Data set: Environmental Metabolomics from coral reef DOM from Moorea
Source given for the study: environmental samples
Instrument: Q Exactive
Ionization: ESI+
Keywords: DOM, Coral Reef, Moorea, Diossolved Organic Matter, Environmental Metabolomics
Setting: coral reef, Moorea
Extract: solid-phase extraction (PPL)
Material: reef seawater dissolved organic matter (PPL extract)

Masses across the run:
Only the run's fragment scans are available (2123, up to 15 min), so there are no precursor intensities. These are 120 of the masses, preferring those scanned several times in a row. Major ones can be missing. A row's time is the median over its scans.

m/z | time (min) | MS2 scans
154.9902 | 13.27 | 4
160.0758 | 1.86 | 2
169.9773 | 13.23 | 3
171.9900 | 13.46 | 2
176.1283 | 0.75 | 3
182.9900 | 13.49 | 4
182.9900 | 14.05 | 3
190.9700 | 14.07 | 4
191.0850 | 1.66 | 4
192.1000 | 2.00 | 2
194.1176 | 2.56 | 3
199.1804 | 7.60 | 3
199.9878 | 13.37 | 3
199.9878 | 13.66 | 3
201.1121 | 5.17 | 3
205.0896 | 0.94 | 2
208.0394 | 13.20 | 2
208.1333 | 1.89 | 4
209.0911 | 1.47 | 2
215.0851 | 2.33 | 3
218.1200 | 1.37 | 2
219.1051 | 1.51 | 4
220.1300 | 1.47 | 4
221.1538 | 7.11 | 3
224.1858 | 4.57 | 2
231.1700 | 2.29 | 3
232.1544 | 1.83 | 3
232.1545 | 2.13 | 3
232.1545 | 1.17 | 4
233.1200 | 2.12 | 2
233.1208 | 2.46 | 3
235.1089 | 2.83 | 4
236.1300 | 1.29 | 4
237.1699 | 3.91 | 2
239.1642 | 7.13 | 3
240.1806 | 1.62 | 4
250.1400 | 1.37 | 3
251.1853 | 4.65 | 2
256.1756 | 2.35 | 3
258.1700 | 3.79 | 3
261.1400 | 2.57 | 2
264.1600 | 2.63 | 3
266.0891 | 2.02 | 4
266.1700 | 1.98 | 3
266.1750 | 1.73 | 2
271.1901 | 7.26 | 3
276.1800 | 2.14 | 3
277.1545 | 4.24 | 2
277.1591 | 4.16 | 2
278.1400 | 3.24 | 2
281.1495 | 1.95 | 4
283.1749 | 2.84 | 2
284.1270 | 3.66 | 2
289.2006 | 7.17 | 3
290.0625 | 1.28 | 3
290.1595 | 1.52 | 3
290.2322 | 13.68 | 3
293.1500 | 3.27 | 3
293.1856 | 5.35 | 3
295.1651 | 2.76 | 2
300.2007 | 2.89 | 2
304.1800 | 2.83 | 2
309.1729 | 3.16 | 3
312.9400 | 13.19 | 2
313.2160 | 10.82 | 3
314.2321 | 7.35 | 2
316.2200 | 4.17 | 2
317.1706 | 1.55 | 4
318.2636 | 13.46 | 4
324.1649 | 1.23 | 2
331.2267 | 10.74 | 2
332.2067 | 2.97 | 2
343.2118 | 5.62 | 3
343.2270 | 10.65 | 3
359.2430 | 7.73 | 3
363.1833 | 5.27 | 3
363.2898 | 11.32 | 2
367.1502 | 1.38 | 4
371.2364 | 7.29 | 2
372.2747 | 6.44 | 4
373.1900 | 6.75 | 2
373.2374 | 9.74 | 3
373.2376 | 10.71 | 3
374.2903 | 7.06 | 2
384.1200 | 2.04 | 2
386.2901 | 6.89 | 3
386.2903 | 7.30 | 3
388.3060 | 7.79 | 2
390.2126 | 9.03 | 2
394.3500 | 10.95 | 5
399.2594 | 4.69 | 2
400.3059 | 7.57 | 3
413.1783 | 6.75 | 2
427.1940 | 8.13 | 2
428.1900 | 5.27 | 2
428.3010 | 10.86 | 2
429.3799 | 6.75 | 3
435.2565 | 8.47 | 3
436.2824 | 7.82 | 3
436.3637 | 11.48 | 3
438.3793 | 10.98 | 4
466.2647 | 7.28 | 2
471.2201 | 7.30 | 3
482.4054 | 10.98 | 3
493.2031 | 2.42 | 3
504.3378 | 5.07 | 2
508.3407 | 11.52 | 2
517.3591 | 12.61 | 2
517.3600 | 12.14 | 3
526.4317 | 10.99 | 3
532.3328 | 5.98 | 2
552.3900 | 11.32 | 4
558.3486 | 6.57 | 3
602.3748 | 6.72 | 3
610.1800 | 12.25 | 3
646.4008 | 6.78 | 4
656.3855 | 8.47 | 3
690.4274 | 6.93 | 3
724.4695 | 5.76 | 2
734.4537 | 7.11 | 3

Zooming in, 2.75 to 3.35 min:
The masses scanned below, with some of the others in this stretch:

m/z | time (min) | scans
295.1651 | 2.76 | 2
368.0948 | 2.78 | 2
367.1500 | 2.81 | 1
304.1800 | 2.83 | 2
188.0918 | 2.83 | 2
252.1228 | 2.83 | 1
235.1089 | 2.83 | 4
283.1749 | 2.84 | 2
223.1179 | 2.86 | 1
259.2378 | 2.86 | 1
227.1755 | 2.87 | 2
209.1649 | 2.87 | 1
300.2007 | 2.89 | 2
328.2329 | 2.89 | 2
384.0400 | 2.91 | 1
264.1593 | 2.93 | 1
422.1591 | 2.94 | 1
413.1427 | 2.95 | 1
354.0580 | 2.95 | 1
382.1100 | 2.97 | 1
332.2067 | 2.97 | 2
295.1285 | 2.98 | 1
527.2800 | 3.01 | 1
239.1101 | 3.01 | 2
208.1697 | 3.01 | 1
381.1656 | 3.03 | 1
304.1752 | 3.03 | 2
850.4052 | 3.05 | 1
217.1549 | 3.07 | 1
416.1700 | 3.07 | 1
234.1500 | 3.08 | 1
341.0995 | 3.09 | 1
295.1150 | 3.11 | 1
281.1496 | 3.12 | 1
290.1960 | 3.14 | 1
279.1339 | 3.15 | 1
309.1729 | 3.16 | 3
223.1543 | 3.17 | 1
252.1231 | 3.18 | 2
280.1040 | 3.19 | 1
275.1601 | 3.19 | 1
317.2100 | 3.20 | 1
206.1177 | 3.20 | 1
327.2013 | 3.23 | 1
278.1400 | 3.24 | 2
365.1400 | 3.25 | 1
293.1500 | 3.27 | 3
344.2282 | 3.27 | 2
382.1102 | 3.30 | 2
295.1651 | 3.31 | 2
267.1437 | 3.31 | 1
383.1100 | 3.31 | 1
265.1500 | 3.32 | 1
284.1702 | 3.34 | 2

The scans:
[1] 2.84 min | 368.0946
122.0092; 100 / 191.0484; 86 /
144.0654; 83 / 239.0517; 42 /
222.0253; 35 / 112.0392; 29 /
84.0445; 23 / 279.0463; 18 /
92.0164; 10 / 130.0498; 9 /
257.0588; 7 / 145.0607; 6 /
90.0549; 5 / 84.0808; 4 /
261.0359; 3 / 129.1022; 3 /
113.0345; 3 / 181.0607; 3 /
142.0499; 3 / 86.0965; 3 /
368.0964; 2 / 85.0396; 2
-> Assigned ions: 191.0484 C6H11N2O3S+, 144.0654 C6H10NO3+. Likely formula C12H21N3O6S2 ([M+H]+, ion C12H22N3O6S2+). Confidence 0.91.

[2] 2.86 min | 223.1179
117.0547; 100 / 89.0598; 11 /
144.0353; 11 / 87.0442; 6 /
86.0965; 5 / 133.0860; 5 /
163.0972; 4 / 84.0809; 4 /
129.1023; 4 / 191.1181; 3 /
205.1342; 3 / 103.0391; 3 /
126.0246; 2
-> Likely formula C9H18O6 ([M+H]+, ion C9H19O6+). Confidence 0.97. Likely class: Carboxylic acids and derivatives.
Structure candidates for C9H18O6 [M+H]+, most likely first:
- 22% methyl 2-[2-[2-(2-hydroxyethoxy)ethoxy]ethoxy]acetate, COC(=O)COCCOCCOCCO
- 12% 2-[2-(2-hydroxyethoxy)ethoxy]ethyl 2-methoxyacetate, COCC(=O)OCCOCCOCCO
- 66% not listed

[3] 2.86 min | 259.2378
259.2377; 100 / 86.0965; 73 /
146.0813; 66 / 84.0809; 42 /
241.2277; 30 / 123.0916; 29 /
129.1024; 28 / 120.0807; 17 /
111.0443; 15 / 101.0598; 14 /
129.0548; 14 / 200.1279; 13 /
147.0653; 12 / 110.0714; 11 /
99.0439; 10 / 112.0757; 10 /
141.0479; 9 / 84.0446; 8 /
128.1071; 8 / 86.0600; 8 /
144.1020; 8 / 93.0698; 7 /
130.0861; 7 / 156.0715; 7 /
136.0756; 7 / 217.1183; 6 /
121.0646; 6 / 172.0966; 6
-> Neutral losses: H2O to 241.2277. Likely formula C14H30N2O2 ([M+H]+, ion C14H31N2O2+). This scan alone may not settle the call. Confidence 0.83.

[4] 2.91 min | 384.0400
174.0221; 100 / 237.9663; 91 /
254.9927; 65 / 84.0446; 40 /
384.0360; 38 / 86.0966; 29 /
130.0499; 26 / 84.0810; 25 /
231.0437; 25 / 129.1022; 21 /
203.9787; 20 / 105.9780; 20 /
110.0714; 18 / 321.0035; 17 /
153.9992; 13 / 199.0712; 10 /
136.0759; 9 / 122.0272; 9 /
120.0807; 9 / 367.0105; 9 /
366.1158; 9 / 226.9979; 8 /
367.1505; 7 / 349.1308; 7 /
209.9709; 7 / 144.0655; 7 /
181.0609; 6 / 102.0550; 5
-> Small ions: 130.0499 C5H8NO3+, 129.1022 C6H13N2O+, 86.0966 C5H12N+, 84.0810 C5H10N+, 84.0446 C4H6NO+. Possible markers: 86.0966 (leucine or isoleucine immonium), 84.0810 (lysine or pipecolate immonium), 84.0446 (glutamate or glutamine fragment). Formula: undetermined. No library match.

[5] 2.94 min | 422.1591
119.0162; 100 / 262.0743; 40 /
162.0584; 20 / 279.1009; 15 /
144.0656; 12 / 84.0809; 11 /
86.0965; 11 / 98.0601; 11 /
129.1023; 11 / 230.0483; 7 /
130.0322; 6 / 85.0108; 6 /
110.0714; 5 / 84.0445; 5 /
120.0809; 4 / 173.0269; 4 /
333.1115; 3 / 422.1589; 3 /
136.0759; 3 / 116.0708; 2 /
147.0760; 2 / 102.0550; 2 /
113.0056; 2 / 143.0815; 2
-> Assigned product ions: 279.1009 C10H19N2O5S+, 262.0743 C10H16NO5S+, 162.0584 C6H12NO2S+, 144.0656 C6H10NO3+, 119.0162 C4H7O2S+, 84.0809 C5H10N+. Best ion formula, uncertain: C16H28N3O8S+. Confidence 0.58.

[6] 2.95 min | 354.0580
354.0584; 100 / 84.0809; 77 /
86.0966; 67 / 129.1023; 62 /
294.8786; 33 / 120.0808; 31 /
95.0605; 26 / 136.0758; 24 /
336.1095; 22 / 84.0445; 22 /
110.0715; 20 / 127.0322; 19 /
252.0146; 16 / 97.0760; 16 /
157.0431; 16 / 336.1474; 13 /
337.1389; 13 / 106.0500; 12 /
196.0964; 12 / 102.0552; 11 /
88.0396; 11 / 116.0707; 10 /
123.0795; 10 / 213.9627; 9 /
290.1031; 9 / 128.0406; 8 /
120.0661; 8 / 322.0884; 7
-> Small ions: 129.1023 C6H13N2O+, 120.0808 C8H10N+, 95.0605 C5H7N2+, 86.0966 C5H12N+, 84.0809 C5H10N+. Possible markers: 120.0808 (phenylalanine immonium), 86.0966 (leucine or isoleucine immonium), 84.0809 (lysine or pipecolate immonium). Formula candidates: C14H16N3O4S2+, score 0.26. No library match.

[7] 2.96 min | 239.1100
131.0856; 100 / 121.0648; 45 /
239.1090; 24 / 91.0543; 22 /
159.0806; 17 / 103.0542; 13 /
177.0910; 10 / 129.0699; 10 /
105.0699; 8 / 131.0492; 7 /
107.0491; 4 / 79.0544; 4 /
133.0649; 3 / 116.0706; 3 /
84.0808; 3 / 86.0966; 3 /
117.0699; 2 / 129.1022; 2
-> Assigned ions: 159.0806 C11H11O+, 131.0856 C10H11+, 121.0648 C8H9O+, 91.0543 C7H7+. Ion formula C13H19O2S+; adduct and structure open. Confidence 0.90.

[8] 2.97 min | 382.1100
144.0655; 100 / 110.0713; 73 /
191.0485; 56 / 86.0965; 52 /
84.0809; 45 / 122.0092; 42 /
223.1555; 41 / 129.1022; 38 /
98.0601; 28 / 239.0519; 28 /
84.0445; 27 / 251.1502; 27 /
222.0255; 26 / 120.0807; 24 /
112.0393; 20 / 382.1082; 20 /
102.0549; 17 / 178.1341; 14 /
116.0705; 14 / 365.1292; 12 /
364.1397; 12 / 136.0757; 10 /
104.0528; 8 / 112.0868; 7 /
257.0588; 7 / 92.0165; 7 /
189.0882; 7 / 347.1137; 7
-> Assigned ions: 191.0485 C6H11N2O3S+, 144.0655 C6H10NO3+, 110.0713 C5H8N3+. Best ion formula, uncertain: C13H24N3O6S2+. Confidence 0.59.

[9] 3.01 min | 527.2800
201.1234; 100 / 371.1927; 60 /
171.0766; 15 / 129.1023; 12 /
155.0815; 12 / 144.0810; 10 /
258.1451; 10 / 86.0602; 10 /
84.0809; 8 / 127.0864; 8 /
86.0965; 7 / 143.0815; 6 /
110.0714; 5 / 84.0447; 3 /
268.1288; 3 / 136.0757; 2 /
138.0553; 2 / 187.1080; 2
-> Small ions: 171.0766 C7H11N2O3+, 155.0815 C7H11N2O2+, 144.0810 C10H10N+, 129.1023 C6H13N2O+, 86.0602 C4H8NO+. Formula: undetermined. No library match.

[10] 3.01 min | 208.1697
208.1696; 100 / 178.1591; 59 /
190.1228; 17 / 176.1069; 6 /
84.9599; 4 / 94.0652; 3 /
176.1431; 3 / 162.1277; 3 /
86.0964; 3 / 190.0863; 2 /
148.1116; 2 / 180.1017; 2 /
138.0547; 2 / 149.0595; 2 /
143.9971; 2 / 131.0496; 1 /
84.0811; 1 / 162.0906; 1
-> Fragment formulas: 178.1591 C12H20N+, 176.1431 C12H18N+, 162.1277 C11H16N+, 94.0652 C6H8N+. Ion formula C13H22NO+; adduct and structure open. Confidence 0.95.

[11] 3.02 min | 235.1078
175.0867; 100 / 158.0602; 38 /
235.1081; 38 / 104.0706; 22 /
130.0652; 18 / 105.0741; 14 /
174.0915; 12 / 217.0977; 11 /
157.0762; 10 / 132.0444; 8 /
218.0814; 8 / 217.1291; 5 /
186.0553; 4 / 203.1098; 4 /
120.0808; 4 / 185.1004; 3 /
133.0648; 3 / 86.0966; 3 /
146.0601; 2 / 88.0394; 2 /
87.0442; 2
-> Peaks explained: 175.0867 C10H11N2O+, 158.0602 C10H8NO+, 104.0706 C4H10NO2+. Likely formula C12H14N2O3 ([M+H]+, ion C12H15N2O3+). Confidence 0.89.
Structure candidates for C12H14N2O3 [M+H]+, most likely first:
- 15% COC(=O)C(N)CC1C(=O)Nc2ccccc21 (in silico)
- 5% COC(=O)CC1c2ccccc2NC(=O)C1N
- 5% COC(=O)C1CC2c3ccccc3NOC2N1
- 5% COC(=O)C1CC2(O)c3ccccc3NC2N1
- 70% not listed

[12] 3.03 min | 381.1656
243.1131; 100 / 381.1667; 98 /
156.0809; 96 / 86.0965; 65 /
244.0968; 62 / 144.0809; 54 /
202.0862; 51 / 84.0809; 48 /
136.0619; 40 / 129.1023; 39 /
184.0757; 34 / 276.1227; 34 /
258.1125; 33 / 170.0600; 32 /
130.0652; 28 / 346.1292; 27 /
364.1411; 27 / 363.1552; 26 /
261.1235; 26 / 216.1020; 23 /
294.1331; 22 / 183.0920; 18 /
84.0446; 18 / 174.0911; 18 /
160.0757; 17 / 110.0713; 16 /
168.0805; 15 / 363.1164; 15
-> Assigned product ions: 244.0968 C14H14NO3+, 243.1131 C14H15N2O2+, 156.0809 C11H10N+, 86.0965 C5H12N+. Best formula C18H24N2O7 as [M+H]+; not identified further.

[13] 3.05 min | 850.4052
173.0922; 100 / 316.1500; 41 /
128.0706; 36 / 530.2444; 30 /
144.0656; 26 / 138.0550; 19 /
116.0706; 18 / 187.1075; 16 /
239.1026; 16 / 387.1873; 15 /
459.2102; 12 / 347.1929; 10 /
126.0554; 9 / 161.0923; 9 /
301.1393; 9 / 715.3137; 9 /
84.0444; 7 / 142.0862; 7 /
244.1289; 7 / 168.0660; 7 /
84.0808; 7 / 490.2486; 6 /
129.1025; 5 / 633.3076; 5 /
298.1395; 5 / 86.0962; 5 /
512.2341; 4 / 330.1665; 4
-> Assigned ions: 316.1500 C13H22N3O6+, 173.0922 C7H13N2O3+, 144.0656 C6H10NO3+, 138.0550 C7H8NO2+, 128.0706 C6H10NO2+, 116.0706 C5H10NO2+. Likely formula C35H59N7O17 ([M+H]+, ion C35H60N7O17+). Confidence 0.89.

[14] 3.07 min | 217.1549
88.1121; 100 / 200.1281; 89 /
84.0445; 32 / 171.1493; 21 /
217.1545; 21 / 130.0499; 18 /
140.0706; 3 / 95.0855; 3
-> Assigned product ions: 200.1281 C10H18NO3+, 171.1493 C9H19N2O+, 130.0499 C5H8NO3+, 88.1121 C5H14N+, 84.0445 C4H6NO+. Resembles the [M+H]+ spectrum of Theanine (CCNC(=O)CCC(N)C(=O)O, m/z 175.1077); the precursor differs by +C3H6. 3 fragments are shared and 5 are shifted. Formula C10H20N2O3, [M+H]+. Treat the relationship as a lead only.

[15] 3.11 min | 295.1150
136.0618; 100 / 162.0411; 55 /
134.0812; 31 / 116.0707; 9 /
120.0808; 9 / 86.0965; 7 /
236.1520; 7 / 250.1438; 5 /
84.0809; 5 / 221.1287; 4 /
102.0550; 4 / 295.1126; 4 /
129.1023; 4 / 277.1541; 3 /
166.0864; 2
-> Assigned ions: 162.0411 C6H4N5O+, 136.0618 C5H6N5+. Likely formula C11H14N6O4 ([M+H]+, ion C11H15N6O4+). Confidence 0.97.
Structure candidates for C11H14N6O4 [M+H]+, most likely first:
- 21% COC(=O)C(NC(=O)Nc1ncnc2nc[nH]c12)C(C)O (in silico)
- 79% not listed

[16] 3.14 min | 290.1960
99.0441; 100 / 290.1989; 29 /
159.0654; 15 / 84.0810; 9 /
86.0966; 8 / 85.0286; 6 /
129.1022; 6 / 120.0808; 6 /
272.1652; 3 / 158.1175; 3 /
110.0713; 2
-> Fragment formulas: 159.0654 C7H11O4+, 99.0441 C5H7O2+, 86.0966 C5H12N+, 84.0810 C5H10N+. Ion formula C14H28NO5+; adduct and structure open. Confidence 0.99.

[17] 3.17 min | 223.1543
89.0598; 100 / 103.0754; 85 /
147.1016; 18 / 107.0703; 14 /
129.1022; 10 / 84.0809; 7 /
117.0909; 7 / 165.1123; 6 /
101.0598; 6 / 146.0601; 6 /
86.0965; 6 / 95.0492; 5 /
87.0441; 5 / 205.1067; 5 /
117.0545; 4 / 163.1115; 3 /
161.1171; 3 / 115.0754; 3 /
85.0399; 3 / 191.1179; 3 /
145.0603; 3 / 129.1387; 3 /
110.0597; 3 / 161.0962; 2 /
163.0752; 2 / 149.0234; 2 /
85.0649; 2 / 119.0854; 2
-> Peaks explained: 103.0754 C5H11O2+, 89.0598 C4H9O2+. Likely formula C10H22O5 ([M+H]+, ion C10H23O5+). Confidence 0.96. Likely class: Organooxygen compounds.
Structure candidates for C10H22O5 [M+H]+, most likely first:
- 16% CC(O)COC(C)COCCOCCO (in silico)
- 8% 2-[2-[2-(2-hydroxyethoxy)ethoxy]propoxy]propan-1-ol, CC(CO)OCC(C)OCCOCCO
- 3% CC(CO)OC(C)COCCOCCO (in silico)
- 73% not listed

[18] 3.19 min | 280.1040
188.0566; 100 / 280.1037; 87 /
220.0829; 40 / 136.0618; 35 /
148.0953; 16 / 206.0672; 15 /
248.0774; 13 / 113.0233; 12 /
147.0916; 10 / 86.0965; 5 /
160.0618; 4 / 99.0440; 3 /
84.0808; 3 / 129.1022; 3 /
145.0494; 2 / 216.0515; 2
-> Peaks explained: 220.0829 C9H10N5O2+, 188.0566 C8H6N5O+. Likely formula C11H13N5O4 ([M+H]+, ion C11H14N5O4+). Confidence 0.96.
Structure candidates for C11H13N5O4 [M+H]+, most likely first:
- 17% COC(=O)CC(Nc1ncnc2nc[nH]c12)C(=O)OC (in silico)
- 83% not listed

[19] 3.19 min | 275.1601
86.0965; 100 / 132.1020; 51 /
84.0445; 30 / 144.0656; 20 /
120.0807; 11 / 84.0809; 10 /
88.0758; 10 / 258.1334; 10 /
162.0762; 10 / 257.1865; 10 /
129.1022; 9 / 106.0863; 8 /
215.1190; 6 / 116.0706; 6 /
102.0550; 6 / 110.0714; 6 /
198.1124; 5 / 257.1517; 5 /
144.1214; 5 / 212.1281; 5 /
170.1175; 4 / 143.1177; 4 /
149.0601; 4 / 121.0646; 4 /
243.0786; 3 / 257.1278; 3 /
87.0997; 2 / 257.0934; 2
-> Fragment formulas: 144.0656 C6H10NO3+, 132.1020 C6H14NO2+, 120.0807 C8H10N+, 86.0965 C5H12N+, 84.0809 C5H10N+, 84.0445 C4H6NO+. Likely formula C12H22N2O5 ([M+H]+, ion C12H23N2O5+). Confidence 0.95.
Structure candidates for C12H22N2O5 [M+H]+, most likely first:
- 8% COC(=O)C(N)CCC(=O)NC(CC(C)C)C(=O)O (in silico)
- 3% CCC(C)C(NC(=O)CCC(N)C(=O)OC)C(=O)O (in silico)
- 89% not listed

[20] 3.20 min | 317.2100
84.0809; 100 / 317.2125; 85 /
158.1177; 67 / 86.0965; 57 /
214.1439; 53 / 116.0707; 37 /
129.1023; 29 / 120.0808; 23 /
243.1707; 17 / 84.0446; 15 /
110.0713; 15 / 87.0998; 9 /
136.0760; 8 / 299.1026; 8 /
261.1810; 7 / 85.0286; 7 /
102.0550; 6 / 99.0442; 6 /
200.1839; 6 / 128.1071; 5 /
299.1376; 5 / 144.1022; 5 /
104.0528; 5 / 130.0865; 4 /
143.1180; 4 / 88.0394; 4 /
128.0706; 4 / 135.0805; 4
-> Small ions: 129.1023 C6H13N2O+, 116.0707 C5H10NO2+, 86.0965 C5H12N+, 84.0809 C5H10N+, 84.0446 C4H6NO+. Possible markers: 86.0965 (leucine or isoleucine immonium), 84.0809 (lysine or pipecolate immonium). Formula: undetermined. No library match.

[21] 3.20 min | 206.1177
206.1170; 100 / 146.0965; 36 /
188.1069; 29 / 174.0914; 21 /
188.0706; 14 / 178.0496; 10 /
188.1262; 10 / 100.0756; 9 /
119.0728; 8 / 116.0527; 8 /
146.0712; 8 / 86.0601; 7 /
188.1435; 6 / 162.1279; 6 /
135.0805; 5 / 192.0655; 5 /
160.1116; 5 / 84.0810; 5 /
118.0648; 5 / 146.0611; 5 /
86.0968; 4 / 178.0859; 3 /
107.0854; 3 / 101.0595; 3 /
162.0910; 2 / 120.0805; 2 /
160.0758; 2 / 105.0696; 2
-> Assigned ions: 188.1069 C12H14NO+, 174.0914 C11H12NO+, 146.0965 C10H12N+, 100.0756 C5H10NO+. Ion formula C12H16NO2+; adduct and structure open. Confidence 0.99.
Structure candidates for C12H17NO3 [M+H-H2O]+, most likely first:
- 26% methyl 2-[(2-hydroxy-2-phenylethyl)amino]propanoate, COC(=O)C(C)NCC(O)c1ccccc1
- 7% 3-[(2-hydroxy-2-phenylethyl)amino]butanoic acid, CC(CC(=O)O)NCC(O)c1ccccc1
- 67% not listed

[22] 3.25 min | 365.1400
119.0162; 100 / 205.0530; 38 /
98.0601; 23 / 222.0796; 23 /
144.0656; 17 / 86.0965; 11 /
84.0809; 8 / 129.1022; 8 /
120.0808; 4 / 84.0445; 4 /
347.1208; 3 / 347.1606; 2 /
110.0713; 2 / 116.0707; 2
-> Small ions: 144.0656 C6H10NO3+, 129.1022 C6H13N2O+, 98.0601 C5H8NO+, 86.0965 C5H12N+, 84.0809 C5H10N+. Formula: undetermined. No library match.

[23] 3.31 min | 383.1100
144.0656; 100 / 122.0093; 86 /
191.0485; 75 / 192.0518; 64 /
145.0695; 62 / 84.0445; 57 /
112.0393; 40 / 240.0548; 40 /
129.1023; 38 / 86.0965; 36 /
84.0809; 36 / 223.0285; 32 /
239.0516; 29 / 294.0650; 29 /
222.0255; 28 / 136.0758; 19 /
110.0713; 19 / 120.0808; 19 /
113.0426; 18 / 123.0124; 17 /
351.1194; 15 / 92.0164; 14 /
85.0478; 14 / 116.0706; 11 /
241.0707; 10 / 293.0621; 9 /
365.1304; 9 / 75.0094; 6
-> Small ions: 144.0656 C6H10NO3+, 129.1023 C6H13N2O+, 112.0393 C5H6NO2+, 86.0965 C5H12N+, 84.0445 C4H6NO+. Possible markers: 86.0965 (leucine or isoleucine immonium), 84.0445 (glutamate or glutamine fragment). Formula candidates: C17H15N6O5+, score 0.24. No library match.

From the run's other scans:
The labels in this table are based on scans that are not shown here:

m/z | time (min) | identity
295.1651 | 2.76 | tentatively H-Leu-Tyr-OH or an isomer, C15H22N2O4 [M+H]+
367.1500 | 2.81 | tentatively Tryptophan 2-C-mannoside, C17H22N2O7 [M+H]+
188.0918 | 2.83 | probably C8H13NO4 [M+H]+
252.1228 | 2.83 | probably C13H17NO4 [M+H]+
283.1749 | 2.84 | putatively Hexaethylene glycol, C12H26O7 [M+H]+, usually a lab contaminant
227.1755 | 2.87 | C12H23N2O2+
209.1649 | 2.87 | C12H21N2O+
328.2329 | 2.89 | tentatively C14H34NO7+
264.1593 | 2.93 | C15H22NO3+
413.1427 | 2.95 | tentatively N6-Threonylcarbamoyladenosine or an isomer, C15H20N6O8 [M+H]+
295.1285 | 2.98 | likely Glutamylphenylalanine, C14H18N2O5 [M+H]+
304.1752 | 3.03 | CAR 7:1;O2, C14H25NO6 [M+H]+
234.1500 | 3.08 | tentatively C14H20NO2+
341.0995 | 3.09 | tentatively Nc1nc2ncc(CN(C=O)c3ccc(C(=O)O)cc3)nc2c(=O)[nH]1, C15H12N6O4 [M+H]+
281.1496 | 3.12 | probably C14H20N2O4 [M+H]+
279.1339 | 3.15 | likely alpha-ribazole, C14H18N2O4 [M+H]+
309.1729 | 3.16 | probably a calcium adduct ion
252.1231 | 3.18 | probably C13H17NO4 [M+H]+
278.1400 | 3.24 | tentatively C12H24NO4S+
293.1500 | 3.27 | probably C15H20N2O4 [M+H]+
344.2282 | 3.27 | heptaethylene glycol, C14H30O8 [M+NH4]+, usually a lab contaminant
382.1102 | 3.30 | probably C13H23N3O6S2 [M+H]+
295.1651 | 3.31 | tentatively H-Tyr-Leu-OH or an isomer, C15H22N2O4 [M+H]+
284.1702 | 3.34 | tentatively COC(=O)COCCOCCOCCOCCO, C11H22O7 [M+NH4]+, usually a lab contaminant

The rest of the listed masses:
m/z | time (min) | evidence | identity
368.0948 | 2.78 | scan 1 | probably C12H21N3O6S2 [M+H]+
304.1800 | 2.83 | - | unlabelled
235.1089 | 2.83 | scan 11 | probably C12H14N2O3 [M+H]+
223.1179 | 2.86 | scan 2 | probably C9H18O6 [M+H]+
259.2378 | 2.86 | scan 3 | probably C14H30N2O2 [M+H]+
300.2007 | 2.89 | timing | probably [M+NH4]+ of the molecule that gives 283.1749 (putatively Hexaethylene glycol), usually a lab contaminant
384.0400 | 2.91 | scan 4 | unlabelled
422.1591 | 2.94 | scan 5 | tentatively C16H28N3O8S+
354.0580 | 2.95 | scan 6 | unlabelled
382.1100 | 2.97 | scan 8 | tentatively C13H24N3O6S2+
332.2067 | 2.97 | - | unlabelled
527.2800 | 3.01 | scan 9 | unlabelled
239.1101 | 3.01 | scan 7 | C13H19O2S+
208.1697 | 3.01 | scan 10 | C13H22NO+
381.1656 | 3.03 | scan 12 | probably C18H24N2O7 [M+H]+
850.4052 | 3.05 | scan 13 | probably C35H59N7O17 [M+H]+
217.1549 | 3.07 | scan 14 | probably C10H20N2O3 [M+H]+
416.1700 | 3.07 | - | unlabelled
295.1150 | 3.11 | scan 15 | probably C11H14N6O4 [M+H]+
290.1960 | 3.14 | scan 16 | C14H28NO5+
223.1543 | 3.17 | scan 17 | probably C10H22O5 [M+H]+
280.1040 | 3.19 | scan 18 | probably C11H13N5O4 [M+H]+
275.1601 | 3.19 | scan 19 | probably C12H22N2O5 [M+H]+
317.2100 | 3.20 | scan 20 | unlabelled
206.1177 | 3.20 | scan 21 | C12H16NO2+
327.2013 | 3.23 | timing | probably [M+H]+ of the molecule that gives 344.2282 (heptaethylene glycol), usually a lab contaminant
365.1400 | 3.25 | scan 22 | unlabelled
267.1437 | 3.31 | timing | probably [M+H]+ of the molecule that gives 284.1702 (tentatively COC(=O)COCCOCCOCCOCCO), usually a lab contaminant
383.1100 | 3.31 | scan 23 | unlabelled
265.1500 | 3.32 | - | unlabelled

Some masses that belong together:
- At 2.84 min, 2 masses probably come from one molecule, putatively Hexaethylene glycol (C12H26O7), usually a lab contaminant: 283.1749 [M+H]+ and 300.2007 [M+NH4]+.
- At 3.27 min, 2 masses probably come from one molecule, heptaethylene glycol (C14H30O8), usually a lab contaminant: 344.2282 [M+NH4]+ and 327.2013 [M+H]+.
- At 3.34 min, 2 masses probably come from one molecule, tentatively COC(=O)COCCOCCOCCOCCO (C11H22O7), usually a lab contaminant: 284.1702 [M+NH4]+ and 267.1437 [M+H]+.